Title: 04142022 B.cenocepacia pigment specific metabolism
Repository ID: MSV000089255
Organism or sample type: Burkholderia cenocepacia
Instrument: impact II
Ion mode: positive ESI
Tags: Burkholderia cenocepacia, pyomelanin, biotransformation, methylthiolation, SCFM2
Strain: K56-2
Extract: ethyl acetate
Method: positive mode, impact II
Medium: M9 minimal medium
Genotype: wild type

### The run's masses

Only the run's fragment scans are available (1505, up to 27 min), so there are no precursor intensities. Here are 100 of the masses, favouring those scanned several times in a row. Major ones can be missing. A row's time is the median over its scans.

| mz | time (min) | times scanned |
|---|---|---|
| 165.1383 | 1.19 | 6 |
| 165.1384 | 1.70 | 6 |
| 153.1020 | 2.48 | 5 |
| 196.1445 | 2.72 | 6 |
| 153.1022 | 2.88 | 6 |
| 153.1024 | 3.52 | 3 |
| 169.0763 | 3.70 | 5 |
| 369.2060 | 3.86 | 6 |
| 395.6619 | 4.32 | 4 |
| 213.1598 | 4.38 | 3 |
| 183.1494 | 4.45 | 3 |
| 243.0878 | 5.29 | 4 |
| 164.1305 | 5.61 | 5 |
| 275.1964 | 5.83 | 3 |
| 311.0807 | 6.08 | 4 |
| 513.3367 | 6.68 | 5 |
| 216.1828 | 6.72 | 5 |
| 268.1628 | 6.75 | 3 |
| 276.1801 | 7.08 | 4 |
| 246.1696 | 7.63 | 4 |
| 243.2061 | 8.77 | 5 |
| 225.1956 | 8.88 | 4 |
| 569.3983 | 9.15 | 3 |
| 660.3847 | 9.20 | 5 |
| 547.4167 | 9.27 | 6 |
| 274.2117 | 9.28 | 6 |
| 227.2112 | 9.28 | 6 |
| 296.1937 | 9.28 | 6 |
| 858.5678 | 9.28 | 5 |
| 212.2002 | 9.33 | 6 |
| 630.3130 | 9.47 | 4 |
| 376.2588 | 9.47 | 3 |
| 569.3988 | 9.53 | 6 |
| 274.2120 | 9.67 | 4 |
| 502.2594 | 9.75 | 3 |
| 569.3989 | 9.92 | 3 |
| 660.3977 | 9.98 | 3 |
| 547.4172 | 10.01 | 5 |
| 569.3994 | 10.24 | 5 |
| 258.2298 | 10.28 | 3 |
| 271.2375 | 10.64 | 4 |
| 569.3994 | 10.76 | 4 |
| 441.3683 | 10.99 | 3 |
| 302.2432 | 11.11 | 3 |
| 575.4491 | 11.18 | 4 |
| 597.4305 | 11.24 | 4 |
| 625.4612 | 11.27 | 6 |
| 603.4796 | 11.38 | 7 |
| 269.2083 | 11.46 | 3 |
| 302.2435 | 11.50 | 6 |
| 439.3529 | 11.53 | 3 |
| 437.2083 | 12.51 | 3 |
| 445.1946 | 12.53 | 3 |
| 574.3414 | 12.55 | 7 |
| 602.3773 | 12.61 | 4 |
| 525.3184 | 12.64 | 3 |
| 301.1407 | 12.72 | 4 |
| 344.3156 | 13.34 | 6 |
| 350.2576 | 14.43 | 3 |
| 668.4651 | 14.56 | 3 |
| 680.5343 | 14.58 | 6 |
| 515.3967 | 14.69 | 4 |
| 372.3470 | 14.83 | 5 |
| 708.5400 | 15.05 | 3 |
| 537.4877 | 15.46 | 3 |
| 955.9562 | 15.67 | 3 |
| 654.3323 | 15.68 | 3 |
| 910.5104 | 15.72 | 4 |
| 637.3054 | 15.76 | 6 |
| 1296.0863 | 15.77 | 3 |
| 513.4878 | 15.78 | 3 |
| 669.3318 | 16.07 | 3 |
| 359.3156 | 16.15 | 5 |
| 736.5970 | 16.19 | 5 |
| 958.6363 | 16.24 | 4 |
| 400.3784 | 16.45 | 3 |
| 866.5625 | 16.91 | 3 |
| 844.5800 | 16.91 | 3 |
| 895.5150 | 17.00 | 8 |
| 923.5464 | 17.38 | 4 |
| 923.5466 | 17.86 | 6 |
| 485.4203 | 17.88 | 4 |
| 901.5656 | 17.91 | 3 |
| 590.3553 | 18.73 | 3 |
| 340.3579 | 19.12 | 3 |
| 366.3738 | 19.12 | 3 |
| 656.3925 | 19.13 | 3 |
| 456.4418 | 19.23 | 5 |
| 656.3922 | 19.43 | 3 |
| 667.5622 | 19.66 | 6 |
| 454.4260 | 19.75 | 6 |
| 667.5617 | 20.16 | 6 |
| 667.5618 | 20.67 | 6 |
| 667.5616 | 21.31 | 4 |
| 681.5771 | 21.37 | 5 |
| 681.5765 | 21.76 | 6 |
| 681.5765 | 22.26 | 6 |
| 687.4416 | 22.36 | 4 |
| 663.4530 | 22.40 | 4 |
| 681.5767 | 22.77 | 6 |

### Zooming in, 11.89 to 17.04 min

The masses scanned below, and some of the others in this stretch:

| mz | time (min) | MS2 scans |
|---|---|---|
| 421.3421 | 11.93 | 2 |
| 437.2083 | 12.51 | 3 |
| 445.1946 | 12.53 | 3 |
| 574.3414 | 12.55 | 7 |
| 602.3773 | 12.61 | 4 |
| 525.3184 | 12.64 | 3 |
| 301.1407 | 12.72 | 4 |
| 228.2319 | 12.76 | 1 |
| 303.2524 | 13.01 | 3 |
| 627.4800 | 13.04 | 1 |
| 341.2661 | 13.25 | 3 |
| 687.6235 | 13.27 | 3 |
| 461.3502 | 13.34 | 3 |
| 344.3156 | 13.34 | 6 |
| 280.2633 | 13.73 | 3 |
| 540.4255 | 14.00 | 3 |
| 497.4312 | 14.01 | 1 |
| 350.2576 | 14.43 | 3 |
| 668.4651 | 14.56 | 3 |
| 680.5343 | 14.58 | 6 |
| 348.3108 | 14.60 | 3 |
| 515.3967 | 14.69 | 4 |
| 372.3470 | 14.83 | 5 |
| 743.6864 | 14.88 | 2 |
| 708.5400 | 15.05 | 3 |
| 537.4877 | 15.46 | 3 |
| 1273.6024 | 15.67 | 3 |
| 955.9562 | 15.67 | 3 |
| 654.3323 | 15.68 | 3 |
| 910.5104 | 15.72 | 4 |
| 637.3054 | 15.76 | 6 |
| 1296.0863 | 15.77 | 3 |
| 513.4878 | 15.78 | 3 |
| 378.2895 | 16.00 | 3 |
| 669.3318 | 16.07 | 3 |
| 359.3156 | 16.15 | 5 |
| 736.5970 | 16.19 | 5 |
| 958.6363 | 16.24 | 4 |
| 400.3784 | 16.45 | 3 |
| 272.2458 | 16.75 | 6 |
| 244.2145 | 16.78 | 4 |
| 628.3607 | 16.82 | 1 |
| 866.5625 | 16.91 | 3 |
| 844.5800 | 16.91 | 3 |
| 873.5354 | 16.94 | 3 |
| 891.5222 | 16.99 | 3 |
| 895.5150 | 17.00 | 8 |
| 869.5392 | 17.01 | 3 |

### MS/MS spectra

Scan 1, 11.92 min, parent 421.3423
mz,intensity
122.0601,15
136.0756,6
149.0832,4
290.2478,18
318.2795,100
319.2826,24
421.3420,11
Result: Low-mass fragments fit 136.0756 C8H10NO+, 122.0601 C7H8NO+. Candidate ion formulas, none certain: C25H45N2O3+ 0.80. If right, neutral C25H44N2O3, [M+H]+. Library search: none.

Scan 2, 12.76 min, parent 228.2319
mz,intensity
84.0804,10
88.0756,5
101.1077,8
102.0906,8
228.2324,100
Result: Fragment formulas: 102.0906 C5H12NO+, 88.0756 C4H10NO+, 84.0804 C5H10N+. C14H30NO+; most likely C14H29NO as [M+H]+. No structure assigned.
Ranked candidates for C14H29NO [M+H]+:
Tetradecanamide, CCCCCCCCCCCCCC(N)=O 0.32
CC(=O)NCCCCCCCCCC(C)C (in silico) 0.03
other 0.65

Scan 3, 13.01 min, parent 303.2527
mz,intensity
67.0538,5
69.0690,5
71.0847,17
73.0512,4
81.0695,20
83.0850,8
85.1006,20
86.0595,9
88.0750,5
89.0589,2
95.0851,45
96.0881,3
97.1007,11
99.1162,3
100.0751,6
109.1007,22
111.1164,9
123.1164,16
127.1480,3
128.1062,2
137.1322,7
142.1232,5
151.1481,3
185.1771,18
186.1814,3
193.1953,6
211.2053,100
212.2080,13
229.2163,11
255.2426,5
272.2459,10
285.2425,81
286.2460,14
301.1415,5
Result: Fragment formulas: 285.2425 C17H33O3+, 211.2053 C14H27O+, 109.1007 C8H13+, 95.0851 C7H11+. [M+H]+ of C17H34O4. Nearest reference: MG 14:0; the fit is partial.

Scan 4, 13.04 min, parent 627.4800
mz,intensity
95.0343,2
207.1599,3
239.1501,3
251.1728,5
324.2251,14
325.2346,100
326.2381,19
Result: Appears at about the same time as scan 3, and together they fit one molecule, C17H34O4, as [M+H]+ there and [2M+Na]+ here. That would make the ion C34H68NaO8+.

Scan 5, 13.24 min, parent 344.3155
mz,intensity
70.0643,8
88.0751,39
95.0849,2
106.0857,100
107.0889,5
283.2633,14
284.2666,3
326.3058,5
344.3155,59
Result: Composition C20H42NO3+; not identified further. Class: Fatty Acyls.

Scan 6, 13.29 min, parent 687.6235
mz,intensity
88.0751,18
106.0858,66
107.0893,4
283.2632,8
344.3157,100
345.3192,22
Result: Assigned product ions: 344.3157 C20H42NO3+, 283.2632 C18H35O2+, 106.0858 C4H12NO2+, 88.0751 C4H10NO+. Composition C40H83N2O6+; not identified further.

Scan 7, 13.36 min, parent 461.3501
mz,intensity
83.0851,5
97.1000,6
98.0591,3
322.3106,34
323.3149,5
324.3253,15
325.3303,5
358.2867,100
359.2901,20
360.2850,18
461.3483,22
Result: Low-mass fragments fit 97.1000 C7H13+, 83.0851 C6H11+. Formula: undetermined. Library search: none.

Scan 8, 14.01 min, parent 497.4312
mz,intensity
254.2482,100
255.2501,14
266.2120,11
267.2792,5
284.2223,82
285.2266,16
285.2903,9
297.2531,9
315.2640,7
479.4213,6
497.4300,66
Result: Fragments: 284.2223 C16H30NO3+, 266.2120 C16H28NO2+, 254.2482 C16H32NO+. Ion formula probably C29H57N2O4+.
Ranked candidates for C29H56N2O4 [M+H]+:
6-(dodecanoylamino)-2-(undecanoylamino)hexanoic acid, CCCCCCCCCCCC(=O)NCCCCC(NC(=O)CCCCCCCCCC)C(=O)O 0.16
4-(dodecanoylamino)-5-(dodecylamino)-5-oxopentanoic acid, CCCCCCCCCCCCNC(=O)C(CCC(=O)O)NC(=O)CCCCCCCCCCC 0.10
CCCCCCCCCCCC(=O)NC(CC(C)C)C(=O)NCCCCCCCCCCC(=O)O 0.06
2,5-bis(dodecanoylamino)pentanoic acid, CCCCCCCCCCCC(=O)NCCCC(NC(=O)CCCCCCCCCCC)C(=O)O 0.05
CCCCCCCCCCCC(=O)NC(C(=O)NCCCCCCCCCCC(=O)OC)C(C)C 0.03
other 0.60

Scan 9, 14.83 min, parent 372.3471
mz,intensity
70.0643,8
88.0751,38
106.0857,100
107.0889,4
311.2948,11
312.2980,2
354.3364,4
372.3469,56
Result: Assigned ions: 311.2948 C20H39O2+, 106.0857 C4H12NO2+, 88.0751 C4H10NO+, 70.0643 C4H8N+. Composition C22H46NO3+; not identified further. Class: Fatty Acyls.

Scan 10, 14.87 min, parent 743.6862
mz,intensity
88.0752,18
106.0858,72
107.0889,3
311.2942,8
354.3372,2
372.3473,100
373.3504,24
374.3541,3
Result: Tentatively N,N-bis(2-hydroxyethyl)octadecanamide, CCCCCCCCCCCCCCCCCC(=O)N(CCO)CCO or a related isomer (C22H45NO3, [2M+H]+). Class: Fatty Acyls. This ion alone may not settle the call.

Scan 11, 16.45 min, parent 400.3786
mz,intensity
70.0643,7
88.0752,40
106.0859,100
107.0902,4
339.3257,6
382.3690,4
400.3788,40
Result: Tentatively N,N-bis(2-hydroxyethyl)icosanamide, CCCCCCCCCCCCCCCCCCCC(=O)N(CCO)CCO or a related isomer (C24H49NO3, [M+H]+). Class: Fatty Acyls.

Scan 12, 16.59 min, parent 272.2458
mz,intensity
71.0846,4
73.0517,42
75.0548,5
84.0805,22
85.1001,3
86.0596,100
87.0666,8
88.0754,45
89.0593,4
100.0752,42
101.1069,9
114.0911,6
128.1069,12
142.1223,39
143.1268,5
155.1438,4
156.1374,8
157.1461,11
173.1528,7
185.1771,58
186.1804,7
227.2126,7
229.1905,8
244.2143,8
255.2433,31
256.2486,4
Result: Low-mass fragments fit 101.1069 C5H13N2+, 75.0548 C2H7N2O+. Formula: undetermined. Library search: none.

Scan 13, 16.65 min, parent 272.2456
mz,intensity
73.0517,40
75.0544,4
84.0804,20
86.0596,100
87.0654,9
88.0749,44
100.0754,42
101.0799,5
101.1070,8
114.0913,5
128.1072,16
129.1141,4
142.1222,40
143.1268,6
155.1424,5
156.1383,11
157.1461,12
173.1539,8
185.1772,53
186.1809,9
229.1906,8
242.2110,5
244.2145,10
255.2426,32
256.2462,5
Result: Low-mass fragments fit 101.1070 C5H13N2+. Formula: undetermined. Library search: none.

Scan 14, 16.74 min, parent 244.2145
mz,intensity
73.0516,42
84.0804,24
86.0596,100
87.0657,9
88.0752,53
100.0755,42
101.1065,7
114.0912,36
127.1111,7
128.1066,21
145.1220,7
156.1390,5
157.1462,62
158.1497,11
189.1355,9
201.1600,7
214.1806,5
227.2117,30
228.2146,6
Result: Formula: undetermined. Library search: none.

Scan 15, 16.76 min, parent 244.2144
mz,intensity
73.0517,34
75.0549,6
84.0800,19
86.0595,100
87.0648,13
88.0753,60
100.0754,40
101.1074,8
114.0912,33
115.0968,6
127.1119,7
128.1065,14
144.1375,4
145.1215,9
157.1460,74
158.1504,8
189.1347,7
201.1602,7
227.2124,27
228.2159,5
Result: Low-mass fragments fit 101.1074 C5H13N2+, 75.0549 C2H7N2O+. Formula: undetermined. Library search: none.

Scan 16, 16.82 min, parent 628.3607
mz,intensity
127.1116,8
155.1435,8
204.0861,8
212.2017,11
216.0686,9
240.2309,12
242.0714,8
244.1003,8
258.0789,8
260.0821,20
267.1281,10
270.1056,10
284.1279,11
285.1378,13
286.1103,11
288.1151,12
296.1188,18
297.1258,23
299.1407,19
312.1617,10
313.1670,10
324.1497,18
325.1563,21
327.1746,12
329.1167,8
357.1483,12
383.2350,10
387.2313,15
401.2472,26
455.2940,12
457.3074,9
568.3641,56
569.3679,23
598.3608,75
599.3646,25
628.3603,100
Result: Low-mass fragments fit 127.1116 C8H15O+. Formula: undetermined. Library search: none.

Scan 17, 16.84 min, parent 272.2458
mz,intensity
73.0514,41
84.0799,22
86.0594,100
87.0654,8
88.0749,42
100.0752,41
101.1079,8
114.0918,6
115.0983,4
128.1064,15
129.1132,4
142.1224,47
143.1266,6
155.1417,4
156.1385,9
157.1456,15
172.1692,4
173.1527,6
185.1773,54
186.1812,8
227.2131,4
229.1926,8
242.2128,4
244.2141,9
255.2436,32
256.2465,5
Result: Low-mass fragments fit 101.1079 C5H13N2+. Formula: undetermined. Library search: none.

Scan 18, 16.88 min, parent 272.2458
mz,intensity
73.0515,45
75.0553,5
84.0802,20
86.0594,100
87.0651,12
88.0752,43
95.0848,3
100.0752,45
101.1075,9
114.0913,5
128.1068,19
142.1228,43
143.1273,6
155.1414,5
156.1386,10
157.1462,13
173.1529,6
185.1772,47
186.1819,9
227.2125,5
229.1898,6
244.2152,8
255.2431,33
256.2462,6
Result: Low-mass fragments fit 101.1075 C5H13N2+, 75.0553 C2H7N2O+. Formula: undetermined. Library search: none.

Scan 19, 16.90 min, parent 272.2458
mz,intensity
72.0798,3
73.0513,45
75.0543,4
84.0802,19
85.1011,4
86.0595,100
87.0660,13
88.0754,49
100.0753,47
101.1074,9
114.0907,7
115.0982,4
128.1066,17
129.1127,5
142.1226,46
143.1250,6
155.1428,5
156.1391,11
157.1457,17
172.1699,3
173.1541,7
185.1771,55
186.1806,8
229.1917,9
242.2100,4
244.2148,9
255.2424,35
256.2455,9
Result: Low-mass fragments fit 101.1074 C5H13N2+. Formula: undetermined. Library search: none.

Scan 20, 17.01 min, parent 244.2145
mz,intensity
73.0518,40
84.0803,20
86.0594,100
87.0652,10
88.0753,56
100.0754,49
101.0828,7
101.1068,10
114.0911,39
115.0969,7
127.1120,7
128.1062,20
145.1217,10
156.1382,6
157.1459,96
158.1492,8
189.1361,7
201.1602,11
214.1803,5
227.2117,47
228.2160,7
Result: Low-mass fragments fit 101.1068 C5H13N2+. Formula: undetermined. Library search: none.

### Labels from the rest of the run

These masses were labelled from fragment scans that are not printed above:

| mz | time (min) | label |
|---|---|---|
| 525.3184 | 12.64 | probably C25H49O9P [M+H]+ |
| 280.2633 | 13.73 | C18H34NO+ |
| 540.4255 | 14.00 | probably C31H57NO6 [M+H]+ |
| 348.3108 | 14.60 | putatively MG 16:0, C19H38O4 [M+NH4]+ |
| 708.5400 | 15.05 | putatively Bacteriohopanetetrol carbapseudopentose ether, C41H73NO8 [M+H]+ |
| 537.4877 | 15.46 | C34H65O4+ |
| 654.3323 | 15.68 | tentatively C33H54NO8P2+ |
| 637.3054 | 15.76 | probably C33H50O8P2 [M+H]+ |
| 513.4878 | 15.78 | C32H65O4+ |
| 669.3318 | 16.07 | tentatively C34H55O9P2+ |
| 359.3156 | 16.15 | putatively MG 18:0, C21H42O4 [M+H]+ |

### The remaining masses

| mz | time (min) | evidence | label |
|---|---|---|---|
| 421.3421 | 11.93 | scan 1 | unlabelled |
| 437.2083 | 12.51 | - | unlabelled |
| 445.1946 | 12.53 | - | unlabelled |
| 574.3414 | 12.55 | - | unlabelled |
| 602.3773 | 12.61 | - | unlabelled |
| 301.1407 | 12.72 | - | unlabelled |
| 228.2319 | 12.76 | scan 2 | probably C14H29NO [M+H]+ |
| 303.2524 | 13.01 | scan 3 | tentatively MG 14:0 or an isomer, C17H34O4 [M+H]+ |
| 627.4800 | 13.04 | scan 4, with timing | probably [2M+Na]+ of the molecule that gives 303.2524 (tentatively MG 14:0 or an isomer) |
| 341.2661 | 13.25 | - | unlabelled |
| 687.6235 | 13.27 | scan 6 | C40H83N2O6+ |
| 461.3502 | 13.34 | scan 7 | unlabelled |
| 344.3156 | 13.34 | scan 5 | C20H42NO3+ |
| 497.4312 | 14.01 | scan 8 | tentatively C29H57N2O4+ |
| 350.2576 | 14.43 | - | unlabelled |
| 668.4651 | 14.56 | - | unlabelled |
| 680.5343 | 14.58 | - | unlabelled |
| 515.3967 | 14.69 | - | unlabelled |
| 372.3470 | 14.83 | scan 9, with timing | probably [M+H]+ of the molecule that gives 743.6864 (tentatively N,N-bis(2-hydroxyethyl)octadecanamide or an isomer), usually a lab contaminant |
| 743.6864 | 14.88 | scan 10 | tentatively N,N-bis(2-hydroxyethyl)octadecanamide or an isomer, C22H45NO3 [2M+H]+, usually a lab contaminant |
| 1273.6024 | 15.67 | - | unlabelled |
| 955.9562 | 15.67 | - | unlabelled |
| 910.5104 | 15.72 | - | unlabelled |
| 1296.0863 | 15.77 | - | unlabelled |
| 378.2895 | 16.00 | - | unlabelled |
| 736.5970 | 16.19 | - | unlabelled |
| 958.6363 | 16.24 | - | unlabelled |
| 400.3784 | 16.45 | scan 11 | tentatively N,N-bis(2-hydroxyethyl)icosanamide or an isomer, C24H49NO3 [M+H]+, usually a lab contaminant |
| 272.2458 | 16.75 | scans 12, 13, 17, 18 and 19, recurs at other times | unlabelled (perhaps background, or a peak's tail) |
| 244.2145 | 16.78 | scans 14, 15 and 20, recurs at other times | unlabelled (perhaps background, or a peak's tail) |
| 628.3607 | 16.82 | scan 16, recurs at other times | unlabelled (perhaps background, or a peak's tail) |
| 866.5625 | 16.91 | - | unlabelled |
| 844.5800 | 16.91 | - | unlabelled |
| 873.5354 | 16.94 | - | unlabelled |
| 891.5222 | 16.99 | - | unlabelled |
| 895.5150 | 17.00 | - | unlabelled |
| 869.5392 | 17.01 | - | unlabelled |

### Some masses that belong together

- At 13.01 min, 2 masses probably come from one molecule, tentatively MG 14:0 or an isomer (C17H34O4): 303.2524 [M+H]+ and 627.4800 [2M+Na]+.
- At 14.88 min, 2 masses probably come from one molecule, tentatively N,N-bis(2-hydroxyethyl)octadecanamide or an isomer (C22H45NO3), usually a lab contaminant: 743.6864 [2M+H]+ and 372.3470 [M+H]+.